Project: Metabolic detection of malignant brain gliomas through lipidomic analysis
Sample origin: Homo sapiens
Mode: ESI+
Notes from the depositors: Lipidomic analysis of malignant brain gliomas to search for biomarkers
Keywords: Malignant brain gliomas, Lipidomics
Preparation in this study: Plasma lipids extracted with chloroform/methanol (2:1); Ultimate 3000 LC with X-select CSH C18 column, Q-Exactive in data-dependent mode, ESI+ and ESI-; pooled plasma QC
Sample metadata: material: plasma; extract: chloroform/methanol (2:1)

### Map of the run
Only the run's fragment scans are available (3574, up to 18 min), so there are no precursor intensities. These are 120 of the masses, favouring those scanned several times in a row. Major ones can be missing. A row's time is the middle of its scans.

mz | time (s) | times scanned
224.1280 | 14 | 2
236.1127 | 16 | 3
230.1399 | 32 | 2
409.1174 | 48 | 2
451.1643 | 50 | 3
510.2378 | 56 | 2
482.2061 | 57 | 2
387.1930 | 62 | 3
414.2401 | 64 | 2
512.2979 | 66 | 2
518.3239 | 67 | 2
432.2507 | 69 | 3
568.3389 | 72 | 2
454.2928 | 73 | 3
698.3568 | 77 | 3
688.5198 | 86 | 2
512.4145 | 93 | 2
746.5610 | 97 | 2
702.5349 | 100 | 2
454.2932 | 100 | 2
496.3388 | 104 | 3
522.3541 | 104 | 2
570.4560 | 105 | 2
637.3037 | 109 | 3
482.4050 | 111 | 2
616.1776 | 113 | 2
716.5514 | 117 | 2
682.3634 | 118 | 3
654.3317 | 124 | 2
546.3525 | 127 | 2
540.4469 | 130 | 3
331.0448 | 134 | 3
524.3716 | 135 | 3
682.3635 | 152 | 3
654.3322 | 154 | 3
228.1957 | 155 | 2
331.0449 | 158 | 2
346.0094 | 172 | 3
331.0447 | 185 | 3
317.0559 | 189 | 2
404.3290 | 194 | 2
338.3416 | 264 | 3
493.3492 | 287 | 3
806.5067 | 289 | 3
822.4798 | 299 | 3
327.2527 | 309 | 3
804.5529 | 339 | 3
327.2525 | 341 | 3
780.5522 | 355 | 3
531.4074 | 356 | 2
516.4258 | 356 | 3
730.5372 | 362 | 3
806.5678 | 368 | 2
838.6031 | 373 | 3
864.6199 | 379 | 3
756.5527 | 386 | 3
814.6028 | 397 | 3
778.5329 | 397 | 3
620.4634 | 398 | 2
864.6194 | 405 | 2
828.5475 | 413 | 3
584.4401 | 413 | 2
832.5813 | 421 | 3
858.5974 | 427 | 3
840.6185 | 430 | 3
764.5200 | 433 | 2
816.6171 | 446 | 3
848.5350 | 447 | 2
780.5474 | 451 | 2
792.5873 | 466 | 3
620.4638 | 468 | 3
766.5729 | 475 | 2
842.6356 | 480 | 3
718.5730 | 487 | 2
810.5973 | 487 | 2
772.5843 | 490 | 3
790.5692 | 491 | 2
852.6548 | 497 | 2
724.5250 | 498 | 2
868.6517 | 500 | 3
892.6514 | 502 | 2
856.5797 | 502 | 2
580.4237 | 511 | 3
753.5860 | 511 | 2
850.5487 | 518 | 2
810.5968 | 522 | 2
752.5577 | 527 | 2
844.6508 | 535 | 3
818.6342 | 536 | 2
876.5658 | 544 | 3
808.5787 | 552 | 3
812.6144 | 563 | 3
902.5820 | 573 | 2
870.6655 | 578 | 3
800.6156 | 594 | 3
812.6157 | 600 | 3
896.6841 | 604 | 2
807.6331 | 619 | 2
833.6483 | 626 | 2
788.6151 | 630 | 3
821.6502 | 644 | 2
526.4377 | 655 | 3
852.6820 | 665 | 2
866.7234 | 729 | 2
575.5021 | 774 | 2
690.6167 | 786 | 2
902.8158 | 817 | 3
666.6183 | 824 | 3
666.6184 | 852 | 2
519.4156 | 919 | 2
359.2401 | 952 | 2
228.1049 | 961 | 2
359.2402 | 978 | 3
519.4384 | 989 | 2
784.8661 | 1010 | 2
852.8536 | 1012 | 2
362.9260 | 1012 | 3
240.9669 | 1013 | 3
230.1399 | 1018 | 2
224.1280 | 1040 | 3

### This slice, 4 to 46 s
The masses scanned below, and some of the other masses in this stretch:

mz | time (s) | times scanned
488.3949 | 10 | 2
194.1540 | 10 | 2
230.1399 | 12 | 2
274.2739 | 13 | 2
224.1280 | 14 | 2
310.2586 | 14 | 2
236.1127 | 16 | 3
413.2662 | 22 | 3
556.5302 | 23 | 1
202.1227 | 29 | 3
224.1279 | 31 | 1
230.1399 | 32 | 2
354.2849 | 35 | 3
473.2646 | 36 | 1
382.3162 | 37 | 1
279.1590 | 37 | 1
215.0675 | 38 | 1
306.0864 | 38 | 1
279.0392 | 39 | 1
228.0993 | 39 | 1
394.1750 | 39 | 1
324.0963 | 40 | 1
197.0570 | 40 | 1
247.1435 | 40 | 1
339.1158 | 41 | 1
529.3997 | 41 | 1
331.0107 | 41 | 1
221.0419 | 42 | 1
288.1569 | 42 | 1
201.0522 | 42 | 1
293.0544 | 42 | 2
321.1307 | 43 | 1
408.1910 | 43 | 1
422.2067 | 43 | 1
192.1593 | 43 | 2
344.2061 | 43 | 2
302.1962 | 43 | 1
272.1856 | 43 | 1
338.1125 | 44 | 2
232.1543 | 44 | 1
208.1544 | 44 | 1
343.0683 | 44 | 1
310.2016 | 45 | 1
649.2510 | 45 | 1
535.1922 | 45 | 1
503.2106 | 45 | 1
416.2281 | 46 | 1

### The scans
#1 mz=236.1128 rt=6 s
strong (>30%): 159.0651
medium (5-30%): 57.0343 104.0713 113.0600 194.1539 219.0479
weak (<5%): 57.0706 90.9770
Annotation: [M+NH4]+ of C9H14O6; probably triacetin, CC(=O)OCC(COC(C)=O)OC(C)=O or a near isomer. (p = 0.83).
Peaks:
57.0343 C3H5O+
57.0706 C4H9+
113.0600 C6H9O2+
159.0651 C7H11O4+ loss of C2H7NO2
Chance of each structure for C9H14O6 [M+NH4]+:
triacetin, CC(=O)OCC(COC(C)=O)OC(C)=O 0.42
1,1-diacetyloxypropan-2-yl acetate, CC(=O)OC(C)C(OC(C)=O)OC(C)=O 0.04
something else 0.54

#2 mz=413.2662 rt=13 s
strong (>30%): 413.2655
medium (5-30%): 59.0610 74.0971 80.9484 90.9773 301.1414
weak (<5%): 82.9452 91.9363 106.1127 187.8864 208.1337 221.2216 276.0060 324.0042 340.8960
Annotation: The ion is C24H38NaO4+. This scan alone may not settle the call.

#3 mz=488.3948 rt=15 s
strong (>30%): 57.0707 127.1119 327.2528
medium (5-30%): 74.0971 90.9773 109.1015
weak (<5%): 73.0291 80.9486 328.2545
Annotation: Tentative composition C27H54NO6+.
Peaks:
57.0707 C4H9+
73.0291 C3H5O2+
109.1015 C8H13+
127.1119 C8H15O+
327.2528 C19H35O4+

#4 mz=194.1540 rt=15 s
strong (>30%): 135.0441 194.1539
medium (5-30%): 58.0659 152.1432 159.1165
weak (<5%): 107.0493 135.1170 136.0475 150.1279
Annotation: Ion C12H20NO+, likely [M+H]+ of C12H19NO; structure open.

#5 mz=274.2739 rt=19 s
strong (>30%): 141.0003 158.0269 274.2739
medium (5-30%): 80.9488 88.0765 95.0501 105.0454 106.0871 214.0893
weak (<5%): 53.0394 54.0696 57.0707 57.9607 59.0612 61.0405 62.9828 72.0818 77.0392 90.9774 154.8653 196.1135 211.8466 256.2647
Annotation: The ion is C16H36NO2+.

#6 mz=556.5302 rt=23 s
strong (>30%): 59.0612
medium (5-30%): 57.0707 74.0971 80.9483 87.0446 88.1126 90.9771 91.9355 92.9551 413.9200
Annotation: By mass alone: 88.1126 C5H14N+, 87.0446 C4H7O2+, 74.0971 C4H12N+, 59.0612 C2H7N2+, 57.0707 C4H9+.

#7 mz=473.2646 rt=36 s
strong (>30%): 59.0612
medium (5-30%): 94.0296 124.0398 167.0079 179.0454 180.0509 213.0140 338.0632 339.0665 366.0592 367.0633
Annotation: By mass alone: 94.0296 C5H4NO+, 59.0612 C2H7N2+.

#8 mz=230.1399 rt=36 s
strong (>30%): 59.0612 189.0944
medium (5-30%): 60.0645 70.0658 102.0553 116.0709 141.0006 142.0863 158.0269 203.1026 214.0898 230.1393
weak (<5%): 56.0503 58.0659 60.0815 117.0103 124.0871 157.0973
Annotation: Tentative composition C11H20NO4+. This scan alone may not settle the call. Some main peaks are unassigned, so the spectrum may be mixed.

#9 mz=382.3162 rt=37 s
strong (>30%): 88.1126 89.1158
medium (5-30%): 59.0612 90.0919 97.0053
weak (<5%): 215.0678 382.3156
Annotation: By mass alone: 90.0919 C4H12NO+, 88.1126 C5H14N+, 59.0612 C2H7N2+.

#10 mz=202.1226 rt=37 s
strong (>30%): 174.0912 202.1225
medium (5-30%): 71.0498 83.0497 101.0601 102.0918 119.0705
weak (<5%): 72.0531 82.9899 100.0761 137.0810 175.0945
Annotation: Tentative composition C13H16NO+. (p = 0.61).
Peaks:
71.0498 C4H7O+
83.0497 C5H7O+
100.0761 C5H10NO+
102.0918 C5H12NO+
174.0912 C11H12NO+ loss of C2H4
202.1225 C13H16NO+ (precursor)
Chance of each structure for C13H15NO [M+H]+:
6-ethoxy-2,4-dimethylquinoline, CCOc1ccc2nc(C)cc(C)c2c1 0.33
something else 0.67

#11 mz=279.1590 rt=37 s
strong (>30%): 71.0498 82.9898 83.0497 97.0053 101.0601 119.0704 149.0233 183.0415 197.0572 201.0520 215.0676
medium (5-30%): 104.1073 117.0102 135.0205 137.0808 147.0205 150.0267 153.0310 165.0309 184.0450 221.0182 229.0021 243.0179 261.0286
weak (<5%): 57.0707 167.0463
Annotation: [M+H]+ of C16H22O4; a weak lead is Dibutyl phthalate, CCCCOC(=O)c1ccccc1C(=O)OCCCC or something close to it. Some main peaks are unassigned, so the spectrum may be mixed.

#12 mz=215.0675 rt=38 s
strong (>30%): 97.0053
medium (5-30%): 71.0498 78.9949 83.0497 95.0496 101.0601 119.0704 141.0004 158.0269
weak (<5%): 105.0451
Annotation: Ion C6H16O6P+, likely [M+H]+ of C6H15O6P; structure open. (p = 0.98). Class: Organic phosphonic acids and derivatives.
Peaks:
71.0498 C4H7O+
83.0497 C5H7O+
95.0496 C6H7O+
97.0053 CH6O3P+
101.0601 C5H9O2+
119.0704 C5H11O3+ loss of CH5O3P
Chance of each structure for C6H15O6P [M+H]+:
CP(=O)(O)OCC(CO)(CO)CO (in silico) 0.19
CC(O)(CO)C(O)COP(C)(=O)O 0.03
something else 0.78

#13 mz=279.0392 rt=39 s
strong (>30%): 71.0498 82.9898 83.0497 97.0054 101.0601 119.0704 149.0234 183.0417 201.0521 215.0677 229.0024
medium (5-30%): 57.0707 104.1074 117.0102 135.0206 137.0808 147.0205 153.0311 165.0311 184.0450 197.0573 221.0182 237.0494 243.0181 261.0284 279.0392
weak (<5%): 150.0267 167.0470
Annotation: Tentative composition C8H17KO6P+. This ion alone may not settle the call. (p = 0.87).
Peaks:
57.0707 C4H9+
71.0498 C4H7O+
83.0497 C5H7O+
101.0601 C5H9O2+
119.0704 C5H11O3+
229.0024 C7H11KO4P+
243.0181 C8H13KO4P+ loss of 2 H2O
261.0284 C8H15KO5P+ loss of H2O
279.0392 C8H17KO6P+ (precursor)

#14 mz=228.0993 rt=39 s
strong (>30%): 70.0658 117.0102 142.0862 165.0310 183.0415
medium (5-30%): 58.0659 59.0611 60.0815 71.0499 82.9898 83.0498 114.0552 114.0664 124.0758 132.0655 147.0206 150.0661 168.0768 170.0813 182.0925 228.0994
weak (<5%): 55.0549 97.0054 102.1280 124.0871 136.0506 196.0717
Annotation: Ion C9H14N3O4+, likely [M+H]+ of C9H13N3O4; structure open. (p = 0.82).
Peaks:
55.0549 C4H7+
58.0659 C3H8N+
59.0611 C2H7N2+
60.0815 C3H10N+
70.0658 C4H8N+
71.0499 C4H7O+
83.0498 C5H7O+
114.0552 C5H8NO2+
114.0664 C4H8N3O+
124.0758 C7H10NO+
124.0871 C6H10N3+
132.0655 C5H10NO3+ loss of C4H4N2O
136.0506 C6H6N3O+ loss of C3H8O3
142.0862 C7H12NO2+ loss of C2H2N2O2
150.0661 C7H8N3O+ loss of C2H6O3
165.0310 C7H5N2O3+
168.0768 C7H10N3O2+ loss of C2H4O2
170.0813 C8H12NO3+ loss of CH2N2O
182.0925 C8H12N3O2+ loss of CH2O2
183.0415 C7H7N2O4+ loss of C2H7N
196.0717 C8H10N3O3+ loss of CH4O
228.0994 C9H14N3O4+ (precursor)

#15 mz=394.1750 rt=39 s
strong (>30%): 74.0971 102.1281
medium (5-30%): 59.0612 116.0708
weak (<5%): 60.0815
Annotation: By mass alone: 116.0708 C5H10NO2+, 102.1281 C6H16N+, 74.0971 C4H12N+, 59.0612 C2H7N2+.

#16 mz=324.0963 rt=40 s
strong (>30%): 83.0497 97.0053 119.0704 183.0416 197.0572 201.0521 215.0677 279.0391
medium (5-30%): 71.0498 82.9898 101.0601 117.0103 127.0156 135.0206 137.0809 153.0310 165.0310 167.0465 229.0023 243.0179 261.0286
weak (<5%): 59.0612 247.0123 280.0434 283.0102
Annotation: Precursor loses C2H7N to 279.0391. By mass alone: 119.0704 C5H11O3+, 71.0498 C4H7O+.

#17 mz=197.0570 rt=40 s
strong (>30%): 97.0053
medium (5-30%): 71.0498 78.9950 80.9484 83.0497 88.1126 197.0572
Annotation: Appears at about the same time as scan 12, and together they fit one molecule, C6H15O6P, as [M+H]+ there and [M+H-H2O]+ here. That would make the ion C6H14O5P+.
Peaks:
71.0498 C4H7O+
83.0497 C5H7O+
97.0053 CH6O3P+
197.0572 C6H14O5P+ (precursor)

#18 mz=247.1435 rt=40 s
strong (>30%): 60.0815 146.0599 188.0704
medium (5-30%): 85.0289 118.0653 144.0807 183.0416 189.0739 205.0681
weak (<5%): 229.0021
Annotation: C14H18N2O2, seen as [M+H]+. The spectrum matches Hypaphorine, C[N+](C)(C)C(Cc1c[nH]c2ccccc12)C(=O)[O-] (MSI level 2). A positional isomer or stereoisomer could give the same spectrum. Compound class: Carboxylic acids and derivatives.
Peaks:
60.0815 C3H10N+ protonated trimethylamine
118.0653 C8H8N+ (piece *c1c[nH]c2ccccc12)
144.0807 C10H10N+
146.0599 C9H8NO+
188.0704 C11H10NO2+ loss of C3H9N

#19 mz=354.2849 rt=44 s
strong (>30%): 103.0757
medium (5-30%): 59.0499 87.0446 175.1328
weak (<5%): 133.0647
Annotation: Ion C17H40NO6+, likely [M+NH4]+ of C17H36O6; structure open. (p = 0.94). Class: Organooxygen compounds.
Peaks:
59.0499 C3H7O+
87.0446 C4H7O2+
103.0757 C5H11O2+
133.0647 C9H9O+
175.1328 C9H19O3+
Chance of each structure for C17H36O6 [M+NH4]+:
CCCCOCCOCCOCOCCOCCOCCCC 0.42
something else 0.58

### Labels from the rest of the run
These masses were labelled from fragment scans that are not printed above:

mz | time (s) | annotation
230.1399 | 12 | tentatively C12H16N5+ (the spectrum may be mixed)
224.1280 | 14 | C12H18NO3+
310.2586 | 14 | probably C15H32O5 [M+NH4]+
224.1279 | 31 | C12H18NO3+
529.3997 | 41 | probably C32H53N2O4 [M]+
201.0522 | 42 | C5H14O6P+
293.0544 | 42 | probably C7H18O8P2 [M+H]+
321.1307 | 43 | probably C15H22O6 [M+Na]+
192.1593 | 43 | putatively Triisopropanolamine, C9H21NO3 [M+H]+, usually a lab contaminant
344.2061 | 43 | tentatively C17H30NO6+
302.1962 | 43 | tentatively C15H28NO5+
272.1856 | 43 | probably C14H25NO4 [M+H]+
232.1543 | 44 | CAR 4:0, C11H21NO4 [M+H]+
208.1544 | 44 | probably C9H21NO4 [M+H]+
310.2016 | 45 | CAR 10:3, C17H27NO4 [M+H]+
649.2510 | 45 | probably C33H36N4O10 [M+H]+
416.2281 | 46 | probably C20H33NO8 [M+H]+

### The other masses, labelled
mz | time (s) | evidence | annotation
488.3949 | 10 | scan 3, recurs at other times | tentatively C27H54NO6+ (perhaps background, or a peak's tail)
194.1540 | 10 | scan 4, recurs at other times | probably C12H19NO [M+H]+ (perhaps background, or a peak's tail)
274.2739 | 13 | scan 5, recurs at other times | probably C16H36NO2+ (perhaps background, or a peak's tail)
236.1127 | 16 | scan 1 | likely triacetin or an isomer, C9H14O6 [M+NH4]+
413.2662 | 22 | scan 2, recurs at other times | probably C24H38NaO4+ (perhaps background, or a peak's tail)
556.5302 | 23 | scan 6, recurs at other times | no label (perhaps background, or a peak's tail)
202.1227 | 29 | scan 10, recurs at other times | tentatively C13H16NO+ (perhaps background, or a peak's tail)
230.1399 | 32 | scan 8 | tentatively C11H20NO4+ (the spectrum may be mixed)
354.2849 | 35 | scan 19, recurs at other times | probably C17H36O6 [M+NH4]+ (perhaps background, or a peak's tail)
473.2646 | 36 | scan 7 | no label
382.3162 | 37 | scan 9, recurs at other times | no label (perhaps background, or a peak's tail)
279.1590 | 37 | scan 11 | tentatively Dibutyl phthalate or an isomer, C16H22O4 [M+H]+ (the spectrum may be mixed), usually a lab contaminant
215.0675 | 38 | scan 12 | probably C6H15O6P [M+H]+
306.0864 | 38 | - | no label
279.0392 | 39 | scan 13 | tentatively C8H17KO6P+
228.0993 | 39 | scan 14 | probably C9H13N3O4 [M+H]+
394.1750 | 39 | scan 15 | no label
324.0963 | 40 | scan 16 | no label
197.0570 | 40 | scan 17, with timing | probably [M+H-H2O]+ of the molecule that gives 215.0675 (C6H15O6P)
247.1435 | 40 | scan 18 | putatively Hypaphorine, C14H18N2O2 [M+H]+
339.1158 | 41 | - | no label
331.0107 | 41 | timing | probably [M+K]+ of the molecule that gives 293.0544 (C7H18O8P2)
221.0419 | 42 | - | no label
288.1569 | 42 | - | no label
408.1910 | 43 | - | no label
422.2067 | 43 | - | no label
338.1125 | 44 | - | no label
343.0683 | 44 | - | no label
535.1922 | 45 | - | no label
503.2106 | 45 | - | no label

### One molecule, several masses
- At 38 s, 2 masses probably come from one molecule, C6H15O6P: 215.0675 [M+H]+ and 197.0570 [M+H-H2O]+.
- At 42 s, 2 masses probably come from one molecule, C7H18O8P2: 293.0544 [M+H]+ and 331.0107 [M+K]+.